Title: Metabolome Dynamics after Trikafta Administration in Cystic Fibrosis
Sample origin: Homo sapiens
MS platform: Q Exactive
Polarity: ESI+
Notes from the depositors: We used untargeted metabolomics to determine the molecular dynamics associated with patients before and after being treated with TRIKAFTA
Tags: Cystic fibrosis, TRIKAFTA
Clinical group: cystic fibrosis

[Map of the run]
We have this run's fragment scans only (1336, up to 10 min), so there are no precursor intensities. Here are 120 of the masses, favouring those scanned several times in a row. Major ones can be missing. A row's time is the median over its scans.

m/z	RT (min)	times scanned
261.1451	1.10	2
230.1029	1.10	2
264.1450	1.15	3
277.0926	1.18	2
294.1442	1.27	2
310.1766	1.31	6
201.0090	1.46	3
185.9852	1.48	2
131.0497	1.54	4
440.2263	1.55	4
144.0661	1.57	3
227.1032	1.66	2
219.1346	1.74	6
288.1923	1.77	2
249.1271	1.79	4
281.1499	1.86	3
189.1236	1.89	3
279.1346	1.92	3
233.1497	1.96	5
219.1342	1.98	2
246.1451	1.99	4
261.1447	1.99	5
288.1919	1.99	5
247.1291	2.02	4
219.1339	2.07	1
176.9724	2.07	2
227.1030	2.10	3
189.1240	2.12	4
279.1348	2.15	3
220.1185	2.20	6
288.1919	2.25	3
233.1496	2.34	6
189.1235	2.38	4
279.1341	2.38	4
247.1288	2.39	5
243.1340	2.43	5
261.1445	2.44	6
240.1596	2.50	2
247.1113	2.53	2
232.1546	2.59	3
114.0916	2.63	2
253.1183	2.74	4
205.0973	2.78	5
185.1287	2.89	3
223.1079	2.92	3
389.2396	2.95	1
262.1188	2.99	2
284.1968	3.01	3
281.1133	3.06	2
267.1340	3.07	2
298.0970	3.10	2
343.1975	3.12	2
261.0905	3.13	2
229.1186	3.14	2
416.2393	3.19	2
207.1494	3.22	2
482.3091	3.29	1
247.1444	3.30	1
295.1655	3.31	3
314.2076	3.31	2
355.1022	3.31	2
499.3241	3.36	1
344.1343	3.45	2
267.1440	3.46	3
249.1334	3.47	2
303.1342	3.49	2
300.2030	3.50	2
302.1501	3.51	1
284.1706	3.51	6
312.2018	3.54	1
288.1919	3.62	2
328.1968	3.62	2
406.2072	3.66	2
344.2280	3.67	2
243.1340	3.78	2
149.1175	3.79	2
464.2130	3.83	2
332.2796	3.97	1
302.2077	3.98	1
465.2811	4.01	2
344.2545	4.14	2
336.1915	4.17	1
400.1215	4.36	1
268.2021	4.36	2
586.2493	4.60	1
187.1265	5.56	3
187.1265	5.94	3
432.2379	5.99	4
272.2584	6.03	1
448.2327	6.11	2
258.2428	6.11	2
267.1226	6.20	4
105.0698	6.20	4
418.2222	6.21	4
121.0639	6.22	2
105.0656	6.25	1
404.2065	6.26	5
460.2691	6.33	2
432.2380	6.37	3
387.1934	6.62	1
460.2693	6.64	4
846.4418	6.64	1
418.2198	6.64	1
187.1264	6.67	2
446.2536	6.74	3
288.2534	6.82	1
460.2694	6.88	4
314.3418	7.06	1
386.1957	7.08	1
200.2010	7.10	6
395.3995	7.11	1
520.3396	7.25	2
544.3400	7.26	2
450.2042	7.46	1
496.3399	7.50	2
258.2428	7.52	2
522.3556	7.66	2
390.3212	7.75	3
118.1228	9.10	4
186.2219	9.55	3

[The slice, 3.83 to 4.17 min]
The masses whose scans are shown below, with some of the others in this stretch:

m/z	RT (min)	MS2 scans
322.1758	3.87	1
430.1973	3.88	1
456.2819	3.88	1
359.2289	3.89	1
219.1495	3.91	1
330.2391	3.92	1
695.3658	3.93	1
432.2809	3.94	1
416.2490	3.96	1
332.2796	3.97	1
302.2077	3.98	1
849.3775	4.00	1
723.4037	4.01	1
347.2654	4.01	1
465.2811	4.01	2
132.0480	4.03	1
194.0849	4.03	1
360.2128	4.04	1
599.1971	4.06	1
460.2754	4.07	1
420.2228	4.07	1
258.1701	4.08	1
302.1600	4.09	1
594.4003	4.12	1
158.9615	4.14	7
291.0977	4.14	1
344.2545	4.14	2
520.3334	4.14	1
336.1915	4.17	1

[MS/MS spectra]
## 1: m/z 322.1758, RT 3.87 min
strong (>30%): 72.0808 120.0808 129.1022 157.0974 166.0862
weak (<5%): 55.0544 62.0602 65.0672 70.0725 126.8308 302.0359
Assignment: Tentatively Val-Gly-Phe, CC(C)C(N)C(=O)NCC(=O)NC(Cc1ccccc1)C(=O)O or a related isomer (C16H23N3O4, [M+H]+). Confidence 0.68. Class: Polypeptides.
Peak assignments: 166.0862 = C9H12NO2+ loss of C7H12N2O2; 157.0974 = C7H13N2O2+ loss of C9H11NO2; 129.1022 = C6H13N2O+ loss of C10H11NO3; 120.0808 = C8H10N+; 72.0808 = C4H10N+; 62.0602 = C2H8NO+

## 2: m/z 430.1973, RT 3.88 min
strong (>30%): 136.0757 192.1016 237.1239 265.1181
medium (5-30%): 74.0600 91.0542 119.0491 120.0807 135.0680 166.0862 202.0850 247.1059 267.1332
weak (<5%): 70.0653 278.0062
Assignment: Likely Tyr-Thr-Phe, CC(O)C(NC(=O)C(N)Cc1ccc(O)cc1)C(=O)NC(Cc1ccccc1)C(=O)O or a close isomer (C22H27N3O6, [M+H]+). Confidence 0.75. Class: Carboxylic acids and derivatives.
Peak assignments: 267.1332 = C13H19N2O4+ loss of C9H9NO2; 265.1181 = C13H17N2O4+ loss of C9H11NO2; 237.1239 = C12H17N2O3+ loss of C10H11NO3; 192.1016 = C11H14NO2+; 166.0862 = C9H12NO2+; 136.0757 = C8H10NO+; 120.0807 = C8H10N+; 119.0491 = C8H7O+; 91.0542 = C7H7+; 74.0600 = C3H8NO+; 70.0653 = C4H8N+

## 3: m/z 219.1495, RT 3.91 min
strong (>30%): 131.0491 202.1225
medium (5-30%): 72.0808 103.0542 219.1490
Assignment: [M+H]+ of C13H18N2O; best candidate, uncertain: Cinnamoyl putrescin, NCCCCNC(=O)C=Cc1ccccc1. Confidence 0.67. Class: Cinnamic acids and derivatives.
Ranked candidates for C13H18N2O [M+H]+: Cinnamoyl putrescin, NCCCCNC(=O)C=Cc1ccccc1: 0.67; something else: 0.33
Peak assignments: 219.1490 = precursor; 202.1225 = C13H16NO+ loss of NH3; 131.0491 = C9H7O+ loss of C4H12N2; 103.0542 = C8H7+ loss of C5H12N2O; 72.0808 = C4H10N+ loss of C9H9NO

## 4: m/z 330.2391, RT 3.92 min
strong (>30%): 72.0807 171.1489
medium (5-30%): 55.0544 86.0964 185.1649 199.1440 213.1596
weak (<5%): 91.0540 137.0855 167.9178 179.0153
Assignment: C16H32N3O4+; most likely C16H31N3O4 as [M+H]+. No structure assigned. Confidence 0.98.
Ranked candidates for C16H31N3O4 [M+H]+: Val-Val-Leu, CC(C)CC(NC(=O)C(NC(=O)C(N)C(C)C)C(C)C)C(=O)O: 0.29; Val-Val-Ile, CCC(C)C(NC(=O)C(NC(=O)C(N)C(C)C)C(C)C)C(=O)O: 0.18; something else: 0.53
Peak assignments: 213.1596 = C11H21N2O2+ loss of C5H11NO2; 199.1440 = C10H19N2O2+ loss of C6H13NO2; 185.1649 = C10H21N2O+ loss of C6H11NO3; 171.1489 = C9H19N2O+ loss of C7H13NO3; 86.0964 = C5H12N+; 72.0807 = C4H10N+; 55.0544 = C4H7+

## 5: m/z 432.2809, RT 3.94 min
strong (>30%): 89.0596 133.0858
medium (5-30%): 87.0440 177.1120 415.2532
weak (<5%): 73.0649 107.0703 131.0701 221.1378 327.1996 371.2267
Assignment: Likely Nonaethylene glycol, OCCOCCOCCOCCOCCOCCOCCOCCOCCO (C18H38O10, [M+NH4]+). Confidence 0.88. Class: Organooxygen compounds.
Ranked candidates for C18H38O10 [M+NH4]+: Nonaethylene glycol, OCCOCCOCCOCCOCCOCCOCCOCCOCCO: 0.88; something else: 0.12
Peak assignments: 415.2532 = C18H39O10+ loss of NH3; 177.1120 = C8H17O4+ (piece *CCOCCOCCOCCO); 133.0858 = C6H13O3+ (piece *CCOCCOCCO); 89.0596 = C4H9O2+ (piece *CCOCCO); 87.0440 = C4H7O2+

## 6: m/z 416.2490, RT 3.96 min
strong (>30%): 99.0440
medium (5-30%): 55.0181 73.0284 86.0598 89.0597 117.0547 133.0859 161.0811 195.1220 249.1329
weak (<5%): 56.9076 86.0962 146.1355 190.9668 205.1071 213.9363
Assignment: C17H38NO10+; most likely C17H34O10 as [M+NH4]+. No structure assigned. Confidence 0.89.
Ranked candidates for C17H34O10 [M+NH4]+: O=C(O)CCOCCOCCOCCOCCOCCOCCOCCO: 0.26; O=C(CCOCCOCCOCCOCCOCCOCCO)OCCO (in silico): 0.05; O=C(CCOCCOCCOCCOCCO)OCCOCCOCCO (in silico): 0.03; something else: 0.66
Peak assignments: 205.1071 = C9H17O5+; 195.1220 = C8H19O5+; 161.0811 = C7H13O4+; 133.0859 = C6H13O3+; 117.0547 = C5H9O3+; 99.0440 = C5H7O2+; 89.0597 = C4H9O2+; 73.0284 = C3H5O2+; 55.0181 = C3H3O+

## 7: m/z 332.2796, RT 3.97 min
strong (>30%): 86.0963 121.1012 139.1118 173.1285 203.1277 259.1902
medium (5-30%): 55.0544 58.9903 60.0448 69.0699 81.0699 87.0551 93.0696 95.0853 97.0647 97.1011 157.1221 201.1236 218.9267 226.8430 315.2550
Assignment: The ion is C18H38NO4+. Confidence 0.99. Class: Fatty Acyls.
Peak assignments: 259.1902 = C14H27O4+ loss of C4H11N; 203.1277 = C10H19O4+ loss of C8H19N; 157.1221 = C9H17O2+ loss of C9H21NO2; 139.1118 = C9H15O+; 121.1012 = C9H13+; 97.1011 = C7H13+; 97.0647 = C6H9O+; 95.0853 = C7H11+; 93.0696 = C7H9+; 81.0699 = C6H9+; 69.0699 = C5H9+; 55.0544 = C4H7+

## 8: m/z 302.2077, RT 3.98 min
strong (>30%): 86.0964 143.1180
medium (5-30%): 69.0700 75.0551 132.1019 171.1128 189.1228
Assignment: C14H28N3O4+; most likely C14H27N3O4 as [M+H]+. No structure assigned. Confidence 0.99.
Ranked candidates for C14H27N3O4 [M+H]+: Gly-Ile-Ile, CCC(C)C(NC(=O)C(NC(=O)CN)C(C)CC)C(=O)O: 0.17; Gly-Leu-Ile, CCC(C)C(NC(=O)C(CC(C)C)NC(=O)CN)C(=O)O: 0.05; Gly-Ile-Leu, CCC(C)C(NC(=O)CN)C(=O)NC(CC(C)C)C(=O)O: 0.04; something else: 0.74
Peak assignments: 189.1228 = C8H17N2O3+ loss of C6H11NO; 171.1128 = C8H15N2O2+ loss of C6H13NO2; 143.1180 = C7H15N2O+ loss of C7H13NO3; 132.1019 = C6H14NO2+ loss of C8H14N2O2; 86.0964 = C5H12N+; 75.0551 = C2H7N2O+; 69.0700 = C5H9+

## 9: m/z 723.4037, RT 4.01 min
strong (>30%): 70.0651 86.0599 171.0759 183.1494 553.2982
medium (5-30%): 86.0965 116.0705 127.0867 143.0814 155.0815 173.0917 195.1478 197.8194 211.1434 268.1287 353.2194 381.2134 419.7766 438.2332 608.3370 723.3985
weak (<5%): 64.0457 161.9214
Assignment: Tentative composition C33H55N8O10+. Confidence 0.67.
Peak assignments: 723.3985 = precursor; 553.2982 = C25H41N6O8+ loss of C8H14N2O2; 268.1287 = C12H18N3O4+; 211.1434 = C11H19N2O2+; 183.1494 = C10H19N2O+; 173.0917 = C7H13N2O3+; 171.0759 = C7H11N2O3+; 155.0815 = C7H11N2O2+; 143.0814 = C6H11N2O2+; 127.0867 = C6H11N2O+; 116.0705 = C5H10NO2+; 86.0965 = C5H12N+; 86.0599 = C4H8NO+; 70.0651 = C4H8N+

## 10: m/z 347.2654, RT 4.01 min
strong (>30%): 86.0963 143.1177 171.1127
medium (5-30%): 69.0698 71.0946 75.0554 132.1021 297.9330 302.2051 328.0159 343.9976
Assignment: Tentative composition C16H35N4O4+. Confidence 0.72.
Peak assignments: 171.1127 = C8H15N2O2+ loss of C8H20N2O2; 143.1177 = C7H15N2O+; 132.1021 = C6H14NO2+; 86.0963 = C5H12N+; 75.0554 = C2H7N2O+; 69.0698 = C5H9+

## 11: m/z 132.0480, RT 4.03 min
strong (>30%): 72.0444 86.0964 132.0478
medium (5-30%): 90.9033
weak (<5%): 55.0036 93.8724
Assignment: Tentative composition C5H10NOS+. A better scan would help confirm this.

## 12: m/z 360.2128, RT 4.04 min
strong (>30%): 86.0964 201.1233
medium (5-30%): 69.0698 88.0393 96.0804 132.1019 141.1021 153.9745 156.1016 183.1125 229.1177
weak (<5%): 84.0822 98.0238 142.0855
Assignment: C16H30N3O6+; most likely C16H29N3O6 as [M+H]+. No structure assigned. Confidence 0.97. Class: Polypeptides.
Ranked candidates for C16H29N3O6 [M+H]+: Asp-Ile-Ile, CCC(C)C(NC(=O)C(NC(=O)C(N)CC(=O)O)C(C)CC)C(=O)O: 0.11; Asp-Leu-Ile, CCC(C)C(NC(=O)C(CC(C)C)NC(=O)C(N)CC(=O)O)C(=O)O: 0.08; Asp-Leu-Leu, CC(C)CC(NC(=O)C(CC(C)C)NC(=O)C(N)CC(=O)O)C(=O)O: 0.07; Asp-Ile-Leu, CCC(C)C(NC(=O)C(N)CC(=O)O)C(=O)NC(CC(C)C)C(=O)O: 0.07; something else: 0.67
Peak assignments: 229.1177 = C10H17N2O4+ loss of C6H13NO2; 201.1233 = C9H17N2O3+ loss of C7H13NO3; 183.1125 = C9H15N2O2+ loss of C7H15NO4; 156.1016 = C8H14NO2+; 142.0855 = C7H12NO2+; 141.1021 = C7H13N2O+; 132.1019 = C6H14NO2+; 98.0238 = C4H4NO2+; 96.0804 = C6H10N+; 88.0393 = C3H6NO2+; 86.0964 = C5H12N+; 69.0698 = C5H9+

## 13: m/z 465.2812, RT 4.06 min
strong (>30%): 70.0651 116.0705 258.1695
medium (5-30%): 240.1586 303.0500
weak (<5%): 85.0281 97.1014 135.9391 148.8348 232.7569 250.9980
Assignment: Formula candidates: C21H41N2O9+ 0.56. Under C21H41N2O9+: fragments: 258.1695 C13H24NO4+, 240.1586 C13H22NO3+, 116.0705 C5H10NO2+, 97.1014 C7H13+, 85.0281 C4H5O2+, 70.0651 C4H8N+. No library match.

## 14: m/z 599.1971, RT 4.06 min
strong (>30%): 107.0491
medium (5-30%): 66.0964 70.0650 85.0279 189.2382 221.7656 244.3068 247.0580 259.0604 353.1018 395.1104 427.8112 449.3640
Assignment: Low-mass fragments fit 107.0491 C7H7O+, 85.0279 C4H5O2+, 70.0650 C4H8N+. No confident formula. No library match.

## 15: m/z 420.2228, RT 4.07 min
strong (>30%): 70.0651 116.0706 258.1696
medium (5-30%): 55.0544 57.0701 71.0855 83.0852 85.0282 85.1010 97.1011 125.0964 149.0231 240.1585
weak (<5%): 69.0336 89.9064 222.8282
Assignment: C19H34NO9+; most likely C19H33NO9 as [M+H]+. No structure assigned. Confidence 0.89. Class: Fatty Acyls.
Peak assignments: 258.1696 = C13H24NO4+ loss of C6H10O5; 240.1585 = C13H22NO3+ loss of C6H12O6; 149.0231 = C8H5O3+; 125.0964 = C8H13O+; 116.0706 = C5H10NO2+; 97.1011 = C7H13+; 85.1010 = C6H13+; 85.0282 = C4H5O2+; 83.0852 = C6H11+; 71.0855 = C5H11+; 70.0651 = C4H8N+; 57.0701 = C4H9+; 55.0544 = C4H7+

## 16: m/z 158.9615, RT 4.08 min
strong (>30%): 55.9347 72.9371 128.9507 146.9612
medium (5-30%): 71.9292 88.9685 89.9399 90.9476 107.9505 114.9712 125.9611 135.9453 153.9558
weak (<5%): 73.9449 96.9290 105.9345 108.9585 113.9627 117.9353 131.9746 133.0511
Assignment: Reads as salt cluster ion. Confidence 0.80.

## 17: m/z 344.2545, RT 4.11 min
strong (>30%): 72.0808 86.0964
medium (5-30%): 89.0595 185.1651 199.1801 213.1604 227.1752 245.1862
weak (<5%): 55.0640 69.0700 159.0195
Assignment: Tentatively Val-Leu-Ile, CCC(C)C(NC(=O)C(CC(C)C)NC(=O)C(N)C(C)C)C(=O)O or a related isomer (C17H33N3O4, [M+H]+). Confidence 0.51. Class: Polypeptides.
Peak assignments: 245.1862 = C12H25N2O3+ loss of C5H9NO; 227.1752 = C12H23N2O2+ loss of C5H11NO2; 213.1604 = C11H21N2O2+ loss of C6H13NO2; 199.1801 = C11H23N2O+ loss of C6H11NO3; 185.1651 = C10H21N2O+ loss of C7H13NO3; 86.0964 = C5H12N+; 72.0808 = C4H10N+

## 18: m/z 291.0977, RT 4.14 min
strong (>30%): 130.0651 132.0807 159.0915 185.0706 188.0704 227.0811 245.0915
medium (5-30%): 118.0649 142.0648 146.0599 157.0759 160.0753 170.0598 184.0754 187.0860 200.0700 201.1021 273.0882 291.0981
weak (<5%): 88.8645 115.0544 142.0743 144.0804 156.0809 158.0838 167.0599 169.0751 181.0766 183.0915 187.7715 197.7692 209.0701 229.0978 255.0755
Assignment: [M+H]+ of C14H14N2O5; best candidate, uncertain: Malonyltryptophan, O=C(O)CC(=O)NC(Cc1c[nH]c2ccccc12)C(=O)O. Confidence 0.68. Class: Carboxylic acids and derivatives.
Ranked candidates for C14H14N2O5 [M+H]+: Malonyltryptophan, O=C(O)CC(=O)NC(Cc1c[nH]c2ccccc12)C(=O)O: 0.68; something else: 0.32
Peak assignments: 291.0981 = precursor; 255.0755 = C14H11N2O3+ loss of 2 H2O; 245.0915 = C13H13N2O3+ loss of CH2O2; 227.0811 = C13H11N2O2+ loss of CH2O2 + H2O; 209.0701 = C13H9N2O+; 201.1021 = C12H13N2O+ loss of C2H2O4; 200.0700 = C12H10NO2+ loss of C2H5NO3; 188.0704 = C11H10NO2+ loss of C3H5NO3; 187.0860 = C11H11N2O+ loss of C3H4O4; 185.0706 = C11H9N2O+ loss of C3H6O4; 184.0754 = C12H10NO+ loss of C2H5NO4; 183.0915 = C12H11N2+ loss of C2H4O5; 170.0598 = C11H8NO+ loss of C3H7NO4; 160.0753 = C10H10NO+ loss of C4H5NO4; 159.0915 = C10H11N2+ loss of C4H4O5; 157.0759 = C10H9N2+ loss of C4H6O5; 146.0599 = C9H8NO+ loss of C5H7NO4; 144.0804 = C10H10N+ loss of C4H5NO5; 142.0648 = C10H8N+ loss of C4H7NO5; 132.0807 = C9H10N+ loss of C5H5NO5; 130.0651 = C9H8N+ loss of C5H7NO5; 118.0649 = C8H8N+ loss of C6H7NO5; 115.0544 = C9H7+ loss of C5H8N2O5

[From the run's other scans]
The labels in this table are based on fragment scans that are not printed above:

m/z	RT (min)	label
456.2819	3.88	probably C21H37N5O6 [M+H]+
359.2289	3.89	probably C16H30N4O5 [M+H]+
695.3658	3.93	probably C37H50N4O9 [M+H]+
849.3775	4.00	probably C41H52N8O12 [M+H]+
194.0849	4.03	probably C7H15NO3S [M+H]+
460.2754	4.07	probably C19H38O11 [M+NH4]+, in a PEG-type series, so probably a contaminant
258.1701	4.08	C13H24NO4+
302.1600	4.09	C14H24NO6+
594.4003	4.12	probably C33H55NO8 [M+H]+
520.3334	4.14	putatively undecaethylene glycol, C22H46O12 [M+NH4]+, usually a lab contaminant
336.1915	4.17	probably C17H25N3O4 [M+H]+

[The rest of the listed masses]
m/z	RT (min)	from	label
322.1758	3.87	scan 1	tentatively Val-Gly-Phe or an isomer, C16H23N3O4 [M+H]+
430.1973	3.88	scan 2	likely Tyr-Thr-Phe or an isomer, C22H27N3O6 [M+H]+
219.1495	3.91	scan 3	tentatively Cinnamoyl putrescin, C13H18N2O [M+H]+
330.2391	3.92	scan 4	probably C16H31N3O4 [M+H]+
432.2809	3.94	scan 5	likely Nonaethylene glycol, C18H38O10 [M+NH4]+, usually a lab contaminant
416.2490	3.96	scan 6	probably C17H34O10 [M+NH4]+, in a PEG-type series, so probably a contaminant
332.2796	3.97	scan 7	C18H38NO4+
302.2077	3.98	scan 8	probably C14H27N3O4 [M+H]+
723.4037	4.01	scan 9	tentatively C33H55N8O10+
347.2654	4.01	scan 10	tentatively C16H35N4O4+
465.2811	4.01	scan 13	not assigned
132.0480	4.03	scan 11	tentatively C5H10NOS+
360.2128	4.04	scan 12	probably C16H29N3O6 [M+H]+
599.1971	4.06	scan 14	not assigned
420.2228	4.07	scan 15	probably C19H33NO9 [M+H]+
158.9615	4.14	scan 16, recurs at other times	probably a salt cluster ion (perhaps background, or a peak's tail)
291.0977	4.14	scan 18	tentatively Malonyltryptophan, C14H14N2O5 [M+H]+
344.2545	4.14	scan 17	tentatively Val-Leu-Ile or an isomer, C17H33N3O4 [M+H]+